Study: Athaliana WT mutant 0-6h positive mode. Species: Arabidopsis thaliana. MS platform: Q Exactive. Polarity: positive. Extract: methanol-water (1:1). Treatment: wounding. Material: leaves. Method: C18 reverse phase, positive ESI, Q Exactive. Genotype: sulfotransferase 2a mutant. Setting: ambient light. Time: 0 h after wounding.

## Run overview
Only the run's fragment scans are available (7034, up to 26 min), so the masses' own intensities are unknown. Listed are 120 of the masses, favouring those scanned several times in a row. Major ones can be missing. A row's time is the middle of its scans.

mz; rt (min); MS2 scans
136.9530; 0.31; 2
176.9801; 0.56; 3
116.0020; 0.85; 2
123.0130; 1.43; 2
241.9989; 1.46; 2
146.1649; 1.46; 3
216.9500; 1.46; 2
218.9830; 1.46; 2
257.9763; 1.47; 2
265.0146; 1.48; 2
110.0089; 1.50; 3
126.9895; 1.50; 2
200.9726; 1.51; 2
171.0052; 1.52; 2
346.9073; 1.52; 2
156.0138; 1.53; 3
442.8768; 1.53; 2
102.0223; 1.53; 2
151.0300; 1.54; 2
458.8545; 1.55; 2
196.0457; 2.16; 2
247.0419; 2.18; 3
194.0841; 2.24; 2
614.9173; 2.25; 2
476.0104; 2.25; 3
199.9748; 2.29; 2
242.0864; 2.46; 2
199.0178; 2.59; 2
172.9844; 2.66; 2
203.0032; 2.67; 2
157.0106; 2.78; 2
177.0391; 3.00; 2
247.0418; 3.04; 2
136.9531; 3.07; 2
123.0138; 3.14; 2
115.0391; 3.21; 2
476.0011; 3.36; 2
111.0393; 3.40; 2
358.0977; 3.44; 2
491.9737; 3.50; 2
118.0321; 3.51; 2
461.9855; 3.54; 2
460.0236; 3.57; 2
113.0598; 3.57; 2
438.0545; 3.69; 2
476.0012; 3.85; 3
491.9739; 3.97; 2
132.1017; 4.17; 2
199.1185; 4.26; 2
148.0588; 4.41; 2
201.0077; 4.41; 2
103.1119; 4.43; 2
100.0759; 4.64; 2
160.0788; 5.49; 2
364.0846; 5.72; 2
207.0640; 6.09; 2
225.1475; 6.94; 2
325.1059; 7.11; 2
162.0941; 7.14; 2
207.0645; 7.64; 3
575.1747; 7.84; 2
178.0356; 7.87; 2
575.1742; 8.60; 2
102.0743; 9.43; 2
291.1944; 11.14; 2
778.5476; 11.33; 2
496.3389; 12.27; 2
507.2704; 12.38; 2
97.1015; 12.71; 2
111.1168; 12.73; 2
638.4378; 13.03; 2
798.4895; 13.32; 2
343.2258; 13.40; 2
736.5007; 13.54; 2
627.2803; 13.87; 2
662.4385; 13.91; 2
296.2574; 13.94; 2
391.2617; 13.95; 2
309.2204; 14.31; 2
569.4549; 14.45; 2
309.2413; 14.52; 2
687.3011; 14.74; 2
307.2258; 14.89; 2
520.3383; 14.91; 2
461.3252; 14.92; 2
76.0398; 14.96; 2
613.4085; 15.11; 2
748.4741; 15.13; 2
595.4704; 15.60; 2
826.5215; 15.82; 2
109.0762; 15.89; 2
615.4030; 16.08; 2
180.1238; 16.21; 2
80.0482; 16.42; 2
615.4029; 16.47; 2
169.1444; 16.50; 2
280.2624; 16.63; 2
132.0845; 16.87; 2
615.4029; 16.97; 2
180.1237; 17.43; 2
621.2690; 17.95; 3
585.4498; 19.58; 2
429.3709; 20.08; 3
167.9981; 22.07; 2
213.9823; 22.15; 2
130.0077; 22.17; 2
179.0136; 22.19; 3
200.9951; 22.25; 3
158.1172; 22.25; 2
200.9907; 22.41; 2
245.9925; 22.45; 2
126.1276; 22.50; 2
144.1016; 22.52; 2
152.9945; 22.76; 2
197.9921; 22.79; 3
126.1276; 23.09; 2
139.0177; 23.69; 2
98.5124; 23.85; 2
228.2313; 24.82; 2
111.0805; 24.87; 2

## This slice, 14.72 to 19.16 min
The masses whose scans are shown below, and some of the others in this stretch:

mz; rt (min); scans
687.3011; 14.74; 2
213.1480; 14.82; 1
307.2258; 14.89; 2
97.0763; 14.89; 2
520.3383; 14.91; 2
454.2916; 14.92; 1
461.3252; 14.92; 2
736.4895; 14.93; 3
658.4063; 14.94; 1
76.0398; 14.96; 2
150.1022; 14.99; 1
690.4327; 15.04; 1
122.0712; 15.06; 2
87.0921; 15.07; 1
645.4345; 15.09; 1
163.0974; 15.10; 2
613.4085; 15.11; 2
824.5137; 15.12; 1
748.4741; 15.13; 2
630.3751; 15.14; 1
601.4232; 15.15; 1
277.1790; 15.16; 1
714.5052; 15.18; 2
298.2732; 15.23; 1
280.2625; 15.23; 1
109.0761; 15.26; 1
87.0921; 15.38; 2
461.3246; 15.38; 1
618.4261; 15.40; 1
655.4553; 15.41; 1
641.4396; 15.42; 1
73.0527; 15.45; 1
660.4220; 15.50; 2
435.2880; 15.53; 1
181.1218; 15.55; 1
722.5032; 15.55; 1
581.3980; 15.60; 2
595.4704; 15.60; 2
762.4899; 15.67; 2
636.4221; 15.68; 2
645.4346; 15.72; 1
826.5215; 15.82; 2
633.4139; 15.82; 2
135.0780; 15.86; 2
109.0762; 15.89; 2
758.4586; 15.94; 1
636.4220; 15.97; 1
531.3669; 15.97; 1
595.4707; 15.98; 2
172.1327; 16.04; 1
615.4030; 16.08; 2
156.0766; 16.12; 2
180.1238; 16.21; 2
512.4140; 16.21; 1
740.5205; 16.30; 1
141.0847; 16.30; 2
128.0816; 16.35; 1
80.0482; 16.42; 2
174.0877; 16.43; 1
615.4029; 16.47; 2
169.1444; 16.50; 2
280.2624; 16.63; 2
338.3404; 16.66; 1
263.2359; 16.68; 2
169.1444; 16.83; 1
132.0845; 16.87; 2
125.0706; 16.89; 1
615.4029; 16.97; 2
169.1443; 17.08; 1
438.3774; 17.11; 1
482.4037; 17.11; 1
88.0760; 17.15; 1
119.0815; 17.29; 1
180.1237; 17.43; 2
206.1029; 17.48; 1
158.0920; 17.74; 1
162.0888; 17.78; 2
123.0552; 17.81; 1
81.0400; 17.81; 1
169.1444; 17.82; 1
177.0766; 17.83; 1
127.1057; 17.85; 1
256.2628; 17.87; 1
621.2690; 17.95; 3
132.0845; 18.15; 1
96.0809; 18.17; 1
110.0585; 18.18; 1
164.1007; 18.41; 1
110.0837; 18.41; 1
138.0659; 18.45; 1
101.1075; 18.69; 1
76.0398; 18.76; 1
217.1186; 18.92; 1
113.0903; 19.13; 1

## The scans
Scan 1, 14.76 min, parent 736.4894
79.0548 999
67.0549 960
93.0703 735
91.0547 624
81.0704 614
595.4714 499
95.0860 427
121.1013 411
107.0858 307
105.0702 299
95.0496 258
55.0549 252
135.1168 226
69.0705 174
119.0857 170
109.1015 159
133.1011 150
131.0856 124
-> Lipid: PE 36:6 (C41H70NO8P, [M+H]+).
Peak assignments:
55.0549 = C4H7+
67.0549 = C5H7+
69.0705 = C5H9+
79.0548 = C6H7+
81.0704 = C6H9+
91.0547 = C7H7+
93.0703 = C7H9+
95.0496 = C6H7O+
95.0860 = C7H11+
105.0702 = C8H9+
107.0858 = C8H11+
109.1015 = C8H13+
119.0857 = C9H11+
121.1013 = C9H13+
131.0856 = C10H11+
133.1011 = C10H13+
135.1168 = C10H15+

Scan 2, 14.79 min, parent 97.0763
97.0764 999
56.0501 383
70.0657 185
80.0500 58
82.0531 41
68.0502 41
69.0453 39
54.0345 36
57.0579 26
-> The ion is C5H9N2+.
Peak assignments:
54.0345 = C3H4N+ loss of C2H5N
56.0501 = C3H6N+ loss of C2H3N
68.0502 = C4H6N+ loss of CH3N
69.0453 = C3H5N2+ loss of C2H4
70.0657 = C4H8N+ loss of HCN
80.0500 = C5H6N+ loss of NH3
97.0764 = C5H9N2+ precursor

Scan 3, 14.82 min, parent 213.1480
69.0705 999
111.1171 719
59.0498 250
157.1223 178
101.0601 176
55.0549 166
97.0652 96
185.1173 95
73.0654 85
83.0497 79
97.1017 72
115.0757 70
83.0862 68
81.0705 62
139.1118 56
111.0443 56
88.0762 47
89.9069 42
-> The ion is C12H21O3+.
Peak assignments:
55.0549 = C4H7+
59.0498 = C3H7O+
69.0705 = C5H9+
73.0654 = C4H9O+
81.0705 = C6H9+
83.0497 = C5H7O+
83.0862 = C6H11+
97.0652 = C6H9O+
97.1017 = C7H13+
101.0601 = C5H9O2+
111.0443 = C6H7O2+
111.1171 = C8H15+
115.0757 = C6H11O2+ loss of C6H10O
139.1118 = C9H15O+ loss of C3H6O2
157.1223 = C9H17O2+ loss of C3H4O
185.1173 = C10H17O3+ loss of C2H4

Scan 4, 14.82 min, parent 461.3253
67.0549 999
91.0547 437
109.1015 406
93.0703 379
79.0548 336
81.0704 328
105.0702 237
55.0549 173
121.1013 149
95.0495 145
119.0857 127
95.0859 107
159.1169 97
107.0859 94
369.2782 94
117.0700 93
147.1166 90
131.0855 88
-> The ion is C28H45O5+.
Peak assignments:
55.0549 = C4H7+
67.0549 = C5H7+
79.0548 = C6H7+
81.0704 = C6H9+
91.0547 = C7H7+
93.0703 = C7H9+
95.0495 = C6H7O+
95.0859 = C7H11+
105.0702 = C8H9+
107.0859 = C8H11+
109.1015 = C8H13+
117.0700 = C9H9+
119.0857 = C9H11+
121.1013 = C9H13+
131.0855 = C10H11+
147.1166 = C11H15+
159.1169 = C12H15+

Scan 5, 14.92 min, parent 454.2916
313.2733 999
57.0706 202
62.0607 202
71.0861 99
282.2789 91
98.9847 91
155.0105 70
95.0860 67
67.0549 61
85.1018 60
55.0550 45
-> lysophosphatidylethanolamine; LPE 16:0; C21H44NO7P; [M+H]+.
Peak assignments:
55.0550 = C4H7+
57.0706 = C4H9+
62.0607 = C2H8NO+
67.0549 = C5H7+
71.0861 = C5H11+
85.1018 = C6H13+
95.0860 = C7H11+
98.9847 = H4O4P+
155.0105 = C3H8O5P+
282.2789 = C18H36NO+

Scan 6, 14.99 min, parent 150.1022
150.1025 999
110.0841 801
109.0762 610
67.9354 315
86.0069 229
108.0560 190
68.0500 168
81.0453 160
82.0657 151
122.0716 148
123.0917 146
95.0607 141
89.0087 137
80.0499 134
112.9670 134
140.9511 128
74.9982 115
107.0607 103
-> The ion is C8H12N3+.
Peak assignments:
68.0500 = C4H6N+ loss of C4H6N2
80.0499 = C5H6N+ loss of C3H6N2
81.0453 = C4H5N2+ loss of C4H7N
82.0657 = C5H8N+ loss of C3H4N2
95.0607 = C5H7N2+ loss of C3H5N
107.0607 = C6H7N2+ loss of C2H5N
108.0560 = C5H6N3+ loss of C3H6
109.0762 = C6H9N2+ loss of C2H3N
122.0716 = C6H8N3+ loss of C2H4
123.0917 = C7H11N2+ loss of HCN
150.1025 = C8H12N3+ precursor

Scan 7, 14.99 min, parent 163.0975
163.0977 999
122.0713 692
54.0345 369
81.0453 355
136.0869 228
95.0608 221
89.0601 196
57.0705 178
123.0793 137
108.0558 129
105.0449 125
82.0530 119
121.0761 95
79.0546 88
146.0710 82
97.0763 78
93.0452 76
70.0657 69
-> The ion is C8H11N4+.
Peak assignments:
54.0345 = C3H4N+
57.0705 = C4H9+
70.0657 = C4H8N+ loss of C4H3N3
79.0546 = C6H7+ loss of C2H4N4
81.0453 = C4H5N2+ loss of C4H6N2
93.0452 = C5H5N2+ loss of C3H6N2
95.0608 = C5H7N2+ loss of C3H4N2
97.0763 = C5H9N2+ loss of C3H2N2
105.0449 = C6H5N2+ loss of C2H6N2
108.0558 = C5H6N3+ loss of C3H5N
121.0761 = C7H9N2+ loss of CH2N2
122.0713 = C6H8N3+ loss of C2H3N
123.0793 = C6H9N3+•
136.0869 = C7H10N3+ loss of HCN
146.0710 = C8H8N3+ loss of NH3
163.0977 = C8H11N4+ precursor

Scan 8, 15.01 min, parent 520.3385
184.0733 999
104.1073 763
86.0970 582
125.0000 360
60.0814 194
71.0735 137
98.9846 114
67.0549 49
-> lysophosphatidylcholine; LPC 18:2; C26H50NO7P; [M+H]+.
Peak assignments:
60.0814 = C3H10N+
67.0549 = C5H7+
86.0970 = C5H12N+
98.9846 = H4O4P+
104.1073 = C5H14NO+
125.0000 = C2H6O4P+
184.0733 = C5H15NO4P+

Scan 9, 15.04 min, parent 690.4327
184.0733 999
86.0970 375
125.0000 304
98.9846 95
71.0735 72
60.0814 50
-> Formula candidates: C35H65NO10P+ 0.75. If right, neutral C35H64NO10P, [M+H]+. Assuming C35H65NO10P+: fragment formulas: 184.0733 C5H15NO4P+, 125.0000 C2H6O4P+, 98.9846 H4O4P+, 86.0970 C5H12N+, 60.0814 C3H10N+. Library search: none.

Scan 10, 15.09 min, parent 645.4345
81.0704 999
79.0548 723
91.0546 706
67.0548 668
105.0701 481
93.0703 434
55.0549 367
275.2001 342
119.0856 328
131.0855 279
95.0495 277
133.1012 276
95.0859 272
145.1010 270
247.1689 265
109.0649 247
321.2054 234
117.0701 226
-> The ion is C38H61O8+.
Peak assignments:
55.0549 = C4H7+
67.0548 = C5H7+
79.0548 = C6H7+
81.0704 = C6H9+
91.0546 = C7H7+
93.0703 = C7H9+
95.0495 = C6H7O+
95.0859 = C7H11+
105.0701 = C8H9+
109.0649 = C7H9O+
117.0701 = C9H9+
119.0856 = C9H11+
131.0855 = C10H11+
133.1012 = C10H13+
145.1010 = C11H13+

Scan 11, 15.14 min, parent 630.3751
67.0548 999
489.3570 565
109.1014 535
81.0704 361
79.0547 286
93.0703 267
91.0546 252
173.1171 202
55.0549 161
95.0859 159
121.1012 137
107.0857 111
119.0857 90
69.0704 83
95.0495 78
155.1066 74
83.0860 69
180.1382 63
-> Formula candidates: C32H57NO9P+ 0.65. If right, neutral C32H56NO9P, [M+H]+. Assuming C32H57NO9P+: fragments: 489.3570 C30H49O5+, 180.1382 C11H18NO+, 173.1171 C9H17O3+, 155.1066 C9H15O2+, 121.1012 C9H13+, 119.0857 C9H11+, 109.1014 C8H13+, 107.0857 C8H11+, 95.0859 C7H11+, 95.0495 C6H7O+, 93.0703 C7H9+, 91.0546 C7H7+, 83.0860 C6H11+, 81.0704 C6H9+, 79.0547 C6H7+, 69.0704 C5H9+, 67.0548 C5H7+, 55.0549 C4H7+. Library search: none.

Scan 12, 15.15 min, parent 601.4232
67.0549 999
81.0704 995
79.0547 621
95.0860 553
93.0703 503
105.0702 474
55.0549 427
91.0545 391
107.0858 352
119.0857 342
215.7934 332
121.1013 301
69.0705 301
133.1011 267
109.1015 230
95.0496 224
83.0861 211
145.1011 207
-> Ion formula probably C40H57O4+. This scan alone may not settle the call.
Peak assignments:
55.0549 = C4H7+
67.0549 = C5H7+
69.0705 = C5H9+
79.0547 = C6H7+
81.0704 = C6H9+
83.0861 = C6H11+
91.0545 = C7H7+
93.0703 = C7H9+
95.0496 = C6H7O+
95.0860 = C7H11+
105.0702 = C8H9+
107.0858 = C8H11+
109.1015 = C8H13+
119.0857 = C9H11+
121.1013 = C9H13+
133.1011 = C10H13+
145.1011 = C11H13+

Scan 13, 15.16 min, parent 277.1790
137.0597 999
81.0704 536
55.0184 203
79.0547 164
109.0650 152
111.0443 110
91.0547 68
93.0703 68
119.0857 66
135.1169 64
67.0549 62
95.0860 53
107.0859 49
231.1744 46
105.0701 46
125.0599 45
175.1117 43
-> The ion is C17H25O3+.
Peak assignments:
55.0184 = C3H3O+
67.0549 = C5H7+
79.0547 = C6H7+
81.0704 = C6H9+
91.0547 = C7H7+
93.0703 = C7H9+
95.0860 = C7H11+
105.0701 = C8H9+
107.0859 = C8H11+
109.0650 = C7H9O+
111.0443 = C6H7O2+
119.0857 = C9H11+
125.0599 = C7H9O2+
135.1169 = C10H15+
137.0597 = C8H9O2+
175.1117 = C12H15O+
231.1744 = C16H23O+ loss of CH2O2

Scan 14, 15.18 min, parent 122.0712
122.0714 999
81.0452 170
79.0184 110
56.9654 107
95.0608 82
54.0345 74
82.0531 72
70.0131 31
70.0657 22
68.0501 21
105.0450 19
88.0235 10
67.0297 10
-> The ion is C6H8N3+.
Peak assignments:
54.0345 = C3H4N+ loss of C3H4N2
67.0297 = C3H3N2+ loss of C3H5N
68.0501 = C4H6N+ loss of C2H2N2
81.0452 = C4H5N2+ loss of C2H3N
95.0608 = C5H7N2+ loss of HCN
105.0450 = C6H5N2+ loss of NH3
122.0714 = C6H8N3+ precursor

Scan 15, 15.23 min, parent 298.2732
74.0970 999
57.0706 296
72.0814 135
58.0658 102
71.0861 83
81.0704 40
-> The ion is C18H36NO2+.
Peak assignments:
57.0706 = C4H9+
58.0658 = C3H8N+
71.0861 = C5H11+
72.0814 = C4H10N+
74.0970 = C4H12N+
81.0704 = C6H9+

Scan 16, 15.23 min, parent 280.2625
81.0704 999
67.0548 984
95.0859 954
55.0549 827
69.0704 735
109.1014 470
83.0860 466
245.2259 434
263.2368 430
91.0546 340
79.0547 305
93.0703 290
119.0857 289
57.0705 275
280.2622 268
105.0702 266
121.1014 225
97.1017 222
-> The ion is C18H34NO+. Likely class: Fatty Acyls.
Peak assignments:
55.0549 = C4H7+
57.0705 = C4H9+
67.0548 = C5H7+
69.0704 = C5H9+
79.0547 = C6H7+
81.0704 = C6H9+
83.0860 = C6H11+
91.0546 = C7H7+
93.0703 = C7H9+
95.0859 = C7H11+
97.1017 = C7H13+
105.0702 = C8H9+
109.1014 = C8H13+
119.0857 = C9H11+
121.1014 = C9H13+
263.2368 = C18H31O+ loss of NH3
280.2622 = C18H34NO+ precursor

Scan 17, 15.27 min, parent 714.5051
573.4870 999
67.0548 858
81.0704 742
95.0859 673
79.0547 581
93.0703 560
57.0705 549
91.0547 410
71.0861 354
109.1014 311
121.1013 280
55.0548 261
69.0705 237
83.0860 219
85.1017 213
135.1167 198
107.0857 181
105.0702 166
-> phosphatidylethanolamine; PE 34:3; C39H72NO8P; [M+H]+.
Peak assignments:
55.0548 = C4H7+
57.0705 = C4H9+
67.0548 = C5H7+
69.0705 = C5H9+
71.0861 = C5H11+
79.0547 = C6H7+
81.0704 = C6H9+
83.0860 = C6H11+
85.1017 = C6H13+
91.0547 = C7H7+
93.0703 = C7H9+
95.0859 = C7H11+
105.0702 = C8H9+
107.0857 = C8H11+
109.1014 = C8H13+
121.1013 = C9H13+
135.1167 = C10H15+

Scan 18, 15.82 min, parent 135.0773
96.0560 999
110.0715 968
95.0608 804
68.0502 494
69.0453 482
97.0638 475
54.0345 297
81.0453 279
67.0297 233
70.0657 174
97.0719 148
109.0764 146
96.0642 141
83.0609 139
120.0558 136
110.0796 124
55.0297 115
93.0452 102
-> Mass differences fit 3 H2O to 81.0453. Small ions: 83.0609 C4H7N2+, 70.0657 C4H8N+, 69.0453 C3H5N2+, 68.0502 C4H6N+. Formula: undetermined. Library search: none.

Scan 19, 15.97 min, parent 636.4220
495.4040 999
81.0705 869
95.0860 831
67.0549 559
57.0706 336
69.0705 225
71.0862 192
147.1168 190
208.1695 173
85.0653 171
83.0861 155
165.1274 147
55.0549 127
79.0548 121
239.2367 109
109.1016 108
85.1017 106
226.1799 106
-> Tentatively the lipid PE 27:1;O (C32H62NO9P, [M+H]+).
Peak assignments:
55.0549 = C4H7+
57.0706 = C4H9+
67.0549 = C5H7+
69.0705 = C5H9+
71.0862 = C5H11+
79.0548 = C6H7+
81.0705 = C6H9+
83.0861 = C6H11+
85.0653 = C5H9O+
85.1017 = C6H13+
95.0860 = C7H11+
109.1016 = C8H13+
147.1168 = C11H15+
165.1274 = C11H17O+
208.1695 = C13H22NO+
226.1799 = C13H24NO2+
239.2367 = C16H31O+
495.4040 = C30H55O5+

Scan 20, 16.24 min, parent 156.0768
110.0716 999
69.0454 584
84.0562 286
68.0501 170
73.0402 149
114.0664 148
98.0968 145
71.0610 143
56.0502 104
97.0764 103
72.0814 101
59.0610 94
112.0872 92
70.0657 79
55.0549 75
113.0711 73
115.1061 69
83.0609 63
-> Ion C6H10N3O2+, likely [M+H]+ of C6H9N3O2; structure open.
Candidates for C6H9N3O2 [M+H]+, with the chance of each:
histidine, NC(Cc1c[nH]cn1)C(=O)O 0.13
3-(1-Pyrazolyl)-alanine, NC(Cn1cccn1)C(=O)O 0.07
2-(pyrazol-1-ylamino)propanoic acid, CC(Nn1cccn1)C(=O)O 0.07
none of these 0.73
Peak assignments:
55.0549 = C4H7+
56.0502 = C3H6N+
59.0610 = C2H7N2+ loss of C4H3NO2
68.0501 = C4H6N+ loss of C2H4N2O2
69.0454 = C3H5N2+ loss of C3H5NO2
70.0657 = C4H8N+ loss of C2H2N2O2
71.0610 = C3H7N2+ loss of C3H3NO2
72.0814 = C4H10N+ loss of C2N2O2
73.0402 = C2H5N2O+ loss of C4H5NO
83.0609 = C4H7N2+ loss of C2H3NO2
84.0562 = C3H6N3+ loss of C3H4O2
97.0764 = C5H9N2+ loss of CHNO2
110.0716 = C5H8N3+ loss of CH2O2
112.0872 = C5H10N3+ loss of CO2
113.0711 = C5H9N2O+ loss of HNCO
114.0664 = C4H8N3O+ loss of C2H2O

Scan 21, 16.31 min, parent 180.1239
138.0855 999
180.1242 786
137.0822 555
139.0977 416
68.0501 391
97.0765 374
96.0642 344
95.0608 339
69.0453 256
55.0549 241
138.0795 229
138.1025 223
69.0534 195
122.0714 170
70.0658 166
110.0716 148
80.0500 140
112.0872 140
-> Ion formula probably C8H14N5+.
Peak assignments:
55.0549 = C4H7+
68.0501 = C4H6N+
69.0453 = C3H5N2+
70.0658 = C4H8N+
80.0500 = C5H6N+
95.0608 = C5H7N2+ loss of C3H7N3
97.0765 = C5H9N2+ loss of C3H5N3
110.0716 = C5H8N3+ loss of C3H6N2
112.0872 = C5H10N3+ loss of C3H4N2
122.0714 = C6H8N3+ loss of C2H6N2
137.0822 = C6H9N4+ loss of C2H5N
138.1025 = C7H12N3+ loss of CH2N2
139.0977 = C6H11N4+ loss of C2H3N
180.1242 = C8H14N5+ precursor

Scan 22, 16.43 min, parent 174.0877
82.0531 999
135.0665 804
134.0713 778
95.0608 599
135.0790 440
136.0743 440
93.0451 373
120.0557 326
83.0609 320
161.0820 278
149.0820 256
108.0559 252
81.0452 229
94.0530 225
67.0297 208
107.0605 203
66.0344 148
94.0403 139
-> Mass differences fit 3 H2O to 120.0557. Small ions: 108.0559 C5H6N3+, 107.0605 C6H7N2+, 95.0608 C5H7N2+, 83.0609 C4H7N2+, 81.0452 C4H5N2+, 67.0297 C3H3N2+, 66.0344 C4H4N+. Formula: undetermined. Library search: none.

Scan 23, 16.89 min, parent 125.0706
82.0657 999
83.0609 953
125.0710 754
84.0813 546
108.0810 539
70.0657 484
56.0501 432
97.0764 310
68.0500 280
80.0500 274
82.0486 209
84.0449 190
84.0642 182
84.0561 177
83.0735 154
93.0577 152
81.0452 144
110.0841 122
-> Ion C6H9N2O+, likely [M+H]+ of C6H8N2O; structure open.
Peak assignments:
56.0501 = C3H6N+ loss of C3H3NO
68.0500 = C4H6N+ loss of C2H3NO
70.0657 = C4H8N+ loss of C2HNO
80.0500 = C5H6N+ loss of CH3NO
81.0452 = C4H5N2+ loss of C2H4O
82.0657 = C5H8N+ loss of HNCO
83.0609 = C4H7N2+ loss of C2H2O
84.0449 = C4H6NO+ loss of C2H3N
97.0764 = C5H9N2+ loss of CO
125.0710 = C6H9N2O+ precursor

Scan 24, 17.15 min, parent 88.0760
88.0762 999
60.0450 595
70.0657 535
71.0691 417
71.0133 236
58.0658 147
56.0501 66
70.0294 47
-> Mass differences fit H2O to 70.0657, C2H4 to 60.0450, CH2O to 58.0658, CH4O to 56.0501. Small ions: 70.0657 C4H8N+, 60.0450 C2H6NO+, 58.0658 C3H8N+, 56.0501 C3H6N+. Formula: undetermined. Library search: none.

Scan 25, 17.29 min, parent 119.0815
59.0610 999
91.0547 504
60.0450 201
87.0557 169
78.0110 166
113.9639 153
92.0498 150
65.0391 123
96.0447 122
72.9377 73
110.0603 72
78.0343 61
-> Ion formula probably C4H11N2O2+. This scan alone may not settle the call.
Peak assignments:
59.0610 = C2H7N2+ loss of C2H4O2
60.0450 = C2H6NO+ loss of C2H5NO
87.0557 = C3H7N2O+ loss of CH4O

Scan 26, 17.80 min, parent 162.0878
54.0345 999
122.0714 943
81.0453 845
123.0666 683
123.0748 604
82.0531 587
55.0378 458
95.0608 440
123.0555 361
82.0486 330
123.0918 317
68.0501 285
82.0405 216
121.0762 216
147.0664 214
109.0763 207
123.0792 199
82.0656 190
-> Small ions: 109.0763 C6H9N2+, 95.0608 C5H7N2+, 82.0656 C5H8N+, 68.0501 C4H6N+, 54.0345 C3H4N+. Formula: undetermined. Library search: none.

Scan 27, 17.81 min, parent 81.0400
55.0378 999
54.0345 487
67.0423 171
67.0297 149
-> Formula: undetermined. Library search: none.

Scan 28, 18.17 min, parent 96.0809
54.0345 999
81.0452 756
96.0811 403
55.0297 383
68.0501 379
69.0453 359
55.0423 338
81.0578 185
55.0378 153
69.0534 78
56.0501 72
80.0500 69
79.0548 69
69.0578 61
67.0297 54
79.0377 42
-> Ion formula probably C6H10N+. May be an in-source fragment.
Peak assignments:
54.0345 = C3H4N+ loss of C3H6
56.0501 = C3H6N+ loss of C3H4
68.0501 = C4H6N+ loss of C2H4
79.0548 = C6H7+ loss of NH3
80.0500 = C5H6N+ loss of CH4
96.0811 = C6H10N+ precursor

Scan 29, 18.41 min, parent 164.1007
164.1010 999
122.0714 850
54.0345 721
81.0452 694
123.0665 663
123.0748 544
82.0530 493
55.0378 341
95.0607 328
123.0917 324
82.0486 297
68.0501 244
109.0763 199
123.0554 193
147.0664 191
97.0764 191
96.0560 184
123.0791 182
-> The ion is C8H11N4+. The selected precursor is its M+1 isotope peak.

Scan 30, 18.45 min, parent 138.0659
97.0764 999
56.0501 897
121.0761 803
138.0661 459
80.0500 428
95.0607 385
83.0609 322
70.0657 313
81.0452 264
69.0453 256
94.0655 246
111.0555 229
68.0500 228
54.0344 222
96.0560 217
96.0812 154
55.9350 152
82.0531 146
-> The ion is C6H8N3O+.
Peak assignments:
54.0344 = C3H4N+ loss of C3H4N2O
56.0501 = C3H6N+ loss of C3H2N2O
68.0500 = C4H6N+ loss of C2H2N2O
69.0453 = C3H5N2+ loss of C3H3NO
70.0657 = C4H8N+ loss of C2N2O
80.0500 = C5H6N+ loss of CH2N2O
81.0452 = C4H5N2+ loss of C2H3NO
83.0609 = C4H7N2+ loss of C2HNO
95.0607 = C5H7N2+ loss of HNCO
96.0560 = C4H6N3+ loss of C2H2O
111.0555 = C5H7N2O+ loss of HCN
138.0661 = C6H8N3O+ precursor

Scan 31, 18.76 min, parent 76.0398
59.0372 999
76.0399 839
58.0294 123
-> Ion formula probably C2H6NO2+.
Candidates for C2H5NO2 [M+H]+, with the chance of each:
N,N-dihydroxyethenamine, C=CN(O)O 0.11
Glycine, NCC(=O)O 0.08
Nitroethane, CC[N+](=O)[O-] 0.06
2-hydroxyacetamide, NC(=O)CO 0.05
Acetohydroxamic acid, CC(=O)NO 0.04
none of these 0.66
Peak assignments:
58.0294 = C2H4NO+ loss of H2O
76.0399 = C2H6NO2+ precursor

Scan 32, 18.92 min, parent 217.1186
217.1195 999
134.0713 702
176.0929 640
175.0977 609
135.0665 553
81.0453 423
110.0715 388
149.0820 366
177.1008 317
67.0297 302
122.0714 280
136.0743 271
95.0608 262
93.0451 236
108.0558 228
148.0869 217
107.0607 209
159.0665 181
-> Ion formula probably C10H13N6+.
Peak assignments:
67.0297 = C3H3N2+
81.0453 = C4H5N2+
93.0451 = C5H5N2+
95.0608 = C5H7N2+
107.0607 = C6H7N2+
108.0558 = C5H6N3+
110.0715 = C5H8N3+
122.0714 = C6H8N3+ loss of C4H5N3
134.0713 = C7H8N3+ loss of C3H5N3
135.0665 = C6H7N4+ loss of C4H6N2
136.0743 = C6H8N4+•
148.0869 = C8H10N3+ loss of C2H3N3
149.0820 = C7H9N4+ loss of C3H4N2
159.0665 = C8H7N4+ loss of C2H6N2
175.0977 = C9H11N4+ loss of CH2N2
176.0929 = C8H10N5+ loss of C2H3N
177.1008 = C8H11N5+•
217.1195 = C10H13N6+ precursor

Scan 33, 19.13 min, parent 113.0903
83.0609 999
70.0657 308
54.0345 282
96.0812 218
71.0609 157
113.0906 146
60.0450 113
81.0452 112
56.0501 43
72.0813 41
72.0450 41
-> Formula: undetermined. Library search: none.

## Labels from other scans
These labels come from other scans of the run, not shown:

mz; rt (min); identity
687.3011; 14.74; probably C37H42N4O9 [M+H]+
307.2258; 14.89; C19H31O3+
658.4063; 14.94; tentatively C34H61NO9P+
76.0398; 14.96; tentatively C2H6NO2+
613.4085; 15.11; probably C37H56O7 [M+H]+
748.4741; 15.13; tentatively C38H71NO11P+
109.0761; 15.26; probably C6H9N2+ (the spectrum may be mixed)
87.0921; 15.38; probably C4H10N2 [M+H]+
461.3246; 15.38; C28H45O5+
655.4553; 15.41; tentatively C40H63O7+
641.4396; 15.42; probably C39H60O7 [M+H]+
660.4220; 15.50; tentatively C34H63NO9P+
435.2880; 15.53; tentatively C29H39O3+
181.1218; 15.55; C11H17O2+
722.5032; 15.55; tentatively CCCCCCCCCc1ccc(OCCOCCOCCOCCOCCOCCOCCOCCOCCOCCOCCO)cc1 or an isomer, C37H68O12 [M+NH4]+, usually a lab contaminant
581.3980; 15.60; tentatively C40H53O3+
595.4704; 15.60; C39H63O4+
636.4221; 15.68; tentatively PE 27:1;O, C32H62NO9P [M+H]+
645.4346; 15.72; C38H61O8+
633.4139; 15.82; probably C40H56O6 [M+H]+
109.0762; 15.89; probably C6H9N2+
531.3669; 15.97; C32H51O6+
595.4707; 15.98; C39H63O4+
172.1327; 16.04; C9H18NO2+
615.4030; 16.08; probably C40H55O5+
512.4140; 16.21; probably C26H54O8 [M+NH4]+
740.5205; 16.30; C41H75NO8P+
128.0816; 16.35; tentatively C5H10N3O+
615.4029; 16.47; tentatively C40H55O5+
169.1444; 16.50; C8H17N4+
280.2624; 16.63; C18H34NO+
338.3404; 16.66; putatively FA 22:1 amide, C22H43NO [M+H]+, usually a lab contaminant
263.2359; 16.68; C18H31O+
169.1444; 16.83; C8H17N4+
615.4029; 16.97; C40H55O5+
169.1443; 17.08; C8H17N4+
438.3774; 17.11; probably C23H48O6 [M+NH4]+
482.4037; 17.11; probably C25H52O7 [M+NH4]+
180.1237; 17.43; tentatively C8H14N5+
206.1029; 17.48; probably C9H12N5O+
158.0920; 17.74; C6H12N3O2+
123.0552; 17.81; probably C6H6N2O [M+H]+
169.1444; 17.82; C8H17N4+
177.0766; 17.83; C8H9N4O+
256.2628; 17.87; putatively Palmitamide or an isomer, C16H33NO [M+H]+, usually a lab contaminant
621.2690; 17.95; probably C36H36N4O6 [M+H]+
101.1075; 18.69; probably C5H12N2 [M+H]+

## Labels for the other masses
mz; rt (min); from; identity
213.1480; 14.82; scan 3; C12H21O3+
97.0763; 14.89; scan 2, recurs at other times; C5H9N2+ (perhaps background, or a peak's tail)
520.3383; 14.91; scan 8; LPC 18:2, C26H50NO7P [M+H]+
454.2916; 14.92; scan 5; LPE 16:0, C21H44NO7P [M+H]+
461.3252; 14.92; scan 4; C28H45O5+
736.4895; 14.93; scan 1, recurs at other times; PE 36:6, C41H70NO8P [M+H]+ (perhaps background, or a peak's tail)
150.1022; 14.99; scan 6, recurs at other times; C8H12N3+ (perhaps background, or a peak's tail)
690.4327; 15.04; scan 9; unknown
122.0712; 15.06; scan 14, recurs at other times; C6H8N3+ (perhaps background, or a peak's tail)
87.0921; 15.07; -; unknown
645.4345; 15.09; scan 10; C38H61O8+
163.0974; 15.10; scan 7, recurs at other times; C8H11N4+ (perhaps background, or a peak's tail)
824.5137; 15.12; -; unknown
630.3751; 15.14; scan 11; unknown
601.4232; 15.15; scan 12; tentatively C40H57O4+
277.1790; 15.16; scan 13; C17H25O3+
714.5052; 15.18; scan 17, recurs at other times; PE 34:3, C39H72NO8P [M+H]+ (perhaps background, or a peak's tail)
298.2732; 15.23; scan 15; C18H36NO2+
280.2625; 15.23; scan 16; C18H34NO+
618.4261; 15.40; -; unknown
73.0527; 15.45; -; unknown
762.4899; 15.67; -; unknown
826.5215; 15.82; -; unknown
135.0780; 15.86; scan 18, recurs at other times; unknown (perhaps background, or a peak's tail)
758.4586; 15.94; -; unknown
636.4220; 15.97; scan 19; tentatively PE 27:1;O, C32H62NO9P [M+H]+
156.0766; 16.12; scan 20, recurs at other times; probably C6H9N3O2 [M+H]+ (perhaps background, or a peak's tail)
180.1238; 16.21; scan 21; tentatively C8H14N5+
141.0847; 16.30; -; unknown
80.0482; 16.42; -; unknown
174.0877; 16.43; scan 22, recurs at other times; unknown (perhaps background, or a peak's tail)
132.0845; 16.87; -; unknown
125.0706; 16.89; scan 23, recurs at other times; probably C6H8N2O [M+H]+ (perhaps background, or a peak's tail)
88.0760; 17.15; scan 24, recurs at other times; unknown (perhaps background, or a peak's tail)
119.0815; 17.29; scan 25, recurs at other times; tentatively C4H11N2O2+ (perhaps background, or a peak's tail)
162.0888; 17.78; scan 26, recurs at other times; unknown (perhaps background, or a peak's tail)
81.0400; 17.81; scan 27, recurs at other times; unknown (perhaps background, or a peak's tail)
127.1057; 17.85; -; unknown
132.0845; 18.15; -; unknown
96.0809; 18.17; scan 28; tentatively C6H10N+
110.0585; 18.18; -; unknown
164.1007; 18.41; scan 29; perhaps an isotope peak of C8H11N4+
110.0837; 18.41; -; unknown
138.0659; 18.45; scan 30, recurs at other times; C6H8N3O+ (perhaps background, or a peak's tail)
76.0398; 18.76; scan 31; tentatively C2H6NO2+
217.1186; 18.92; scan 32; tentatively C10H13N6+
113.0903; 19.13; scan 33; unknown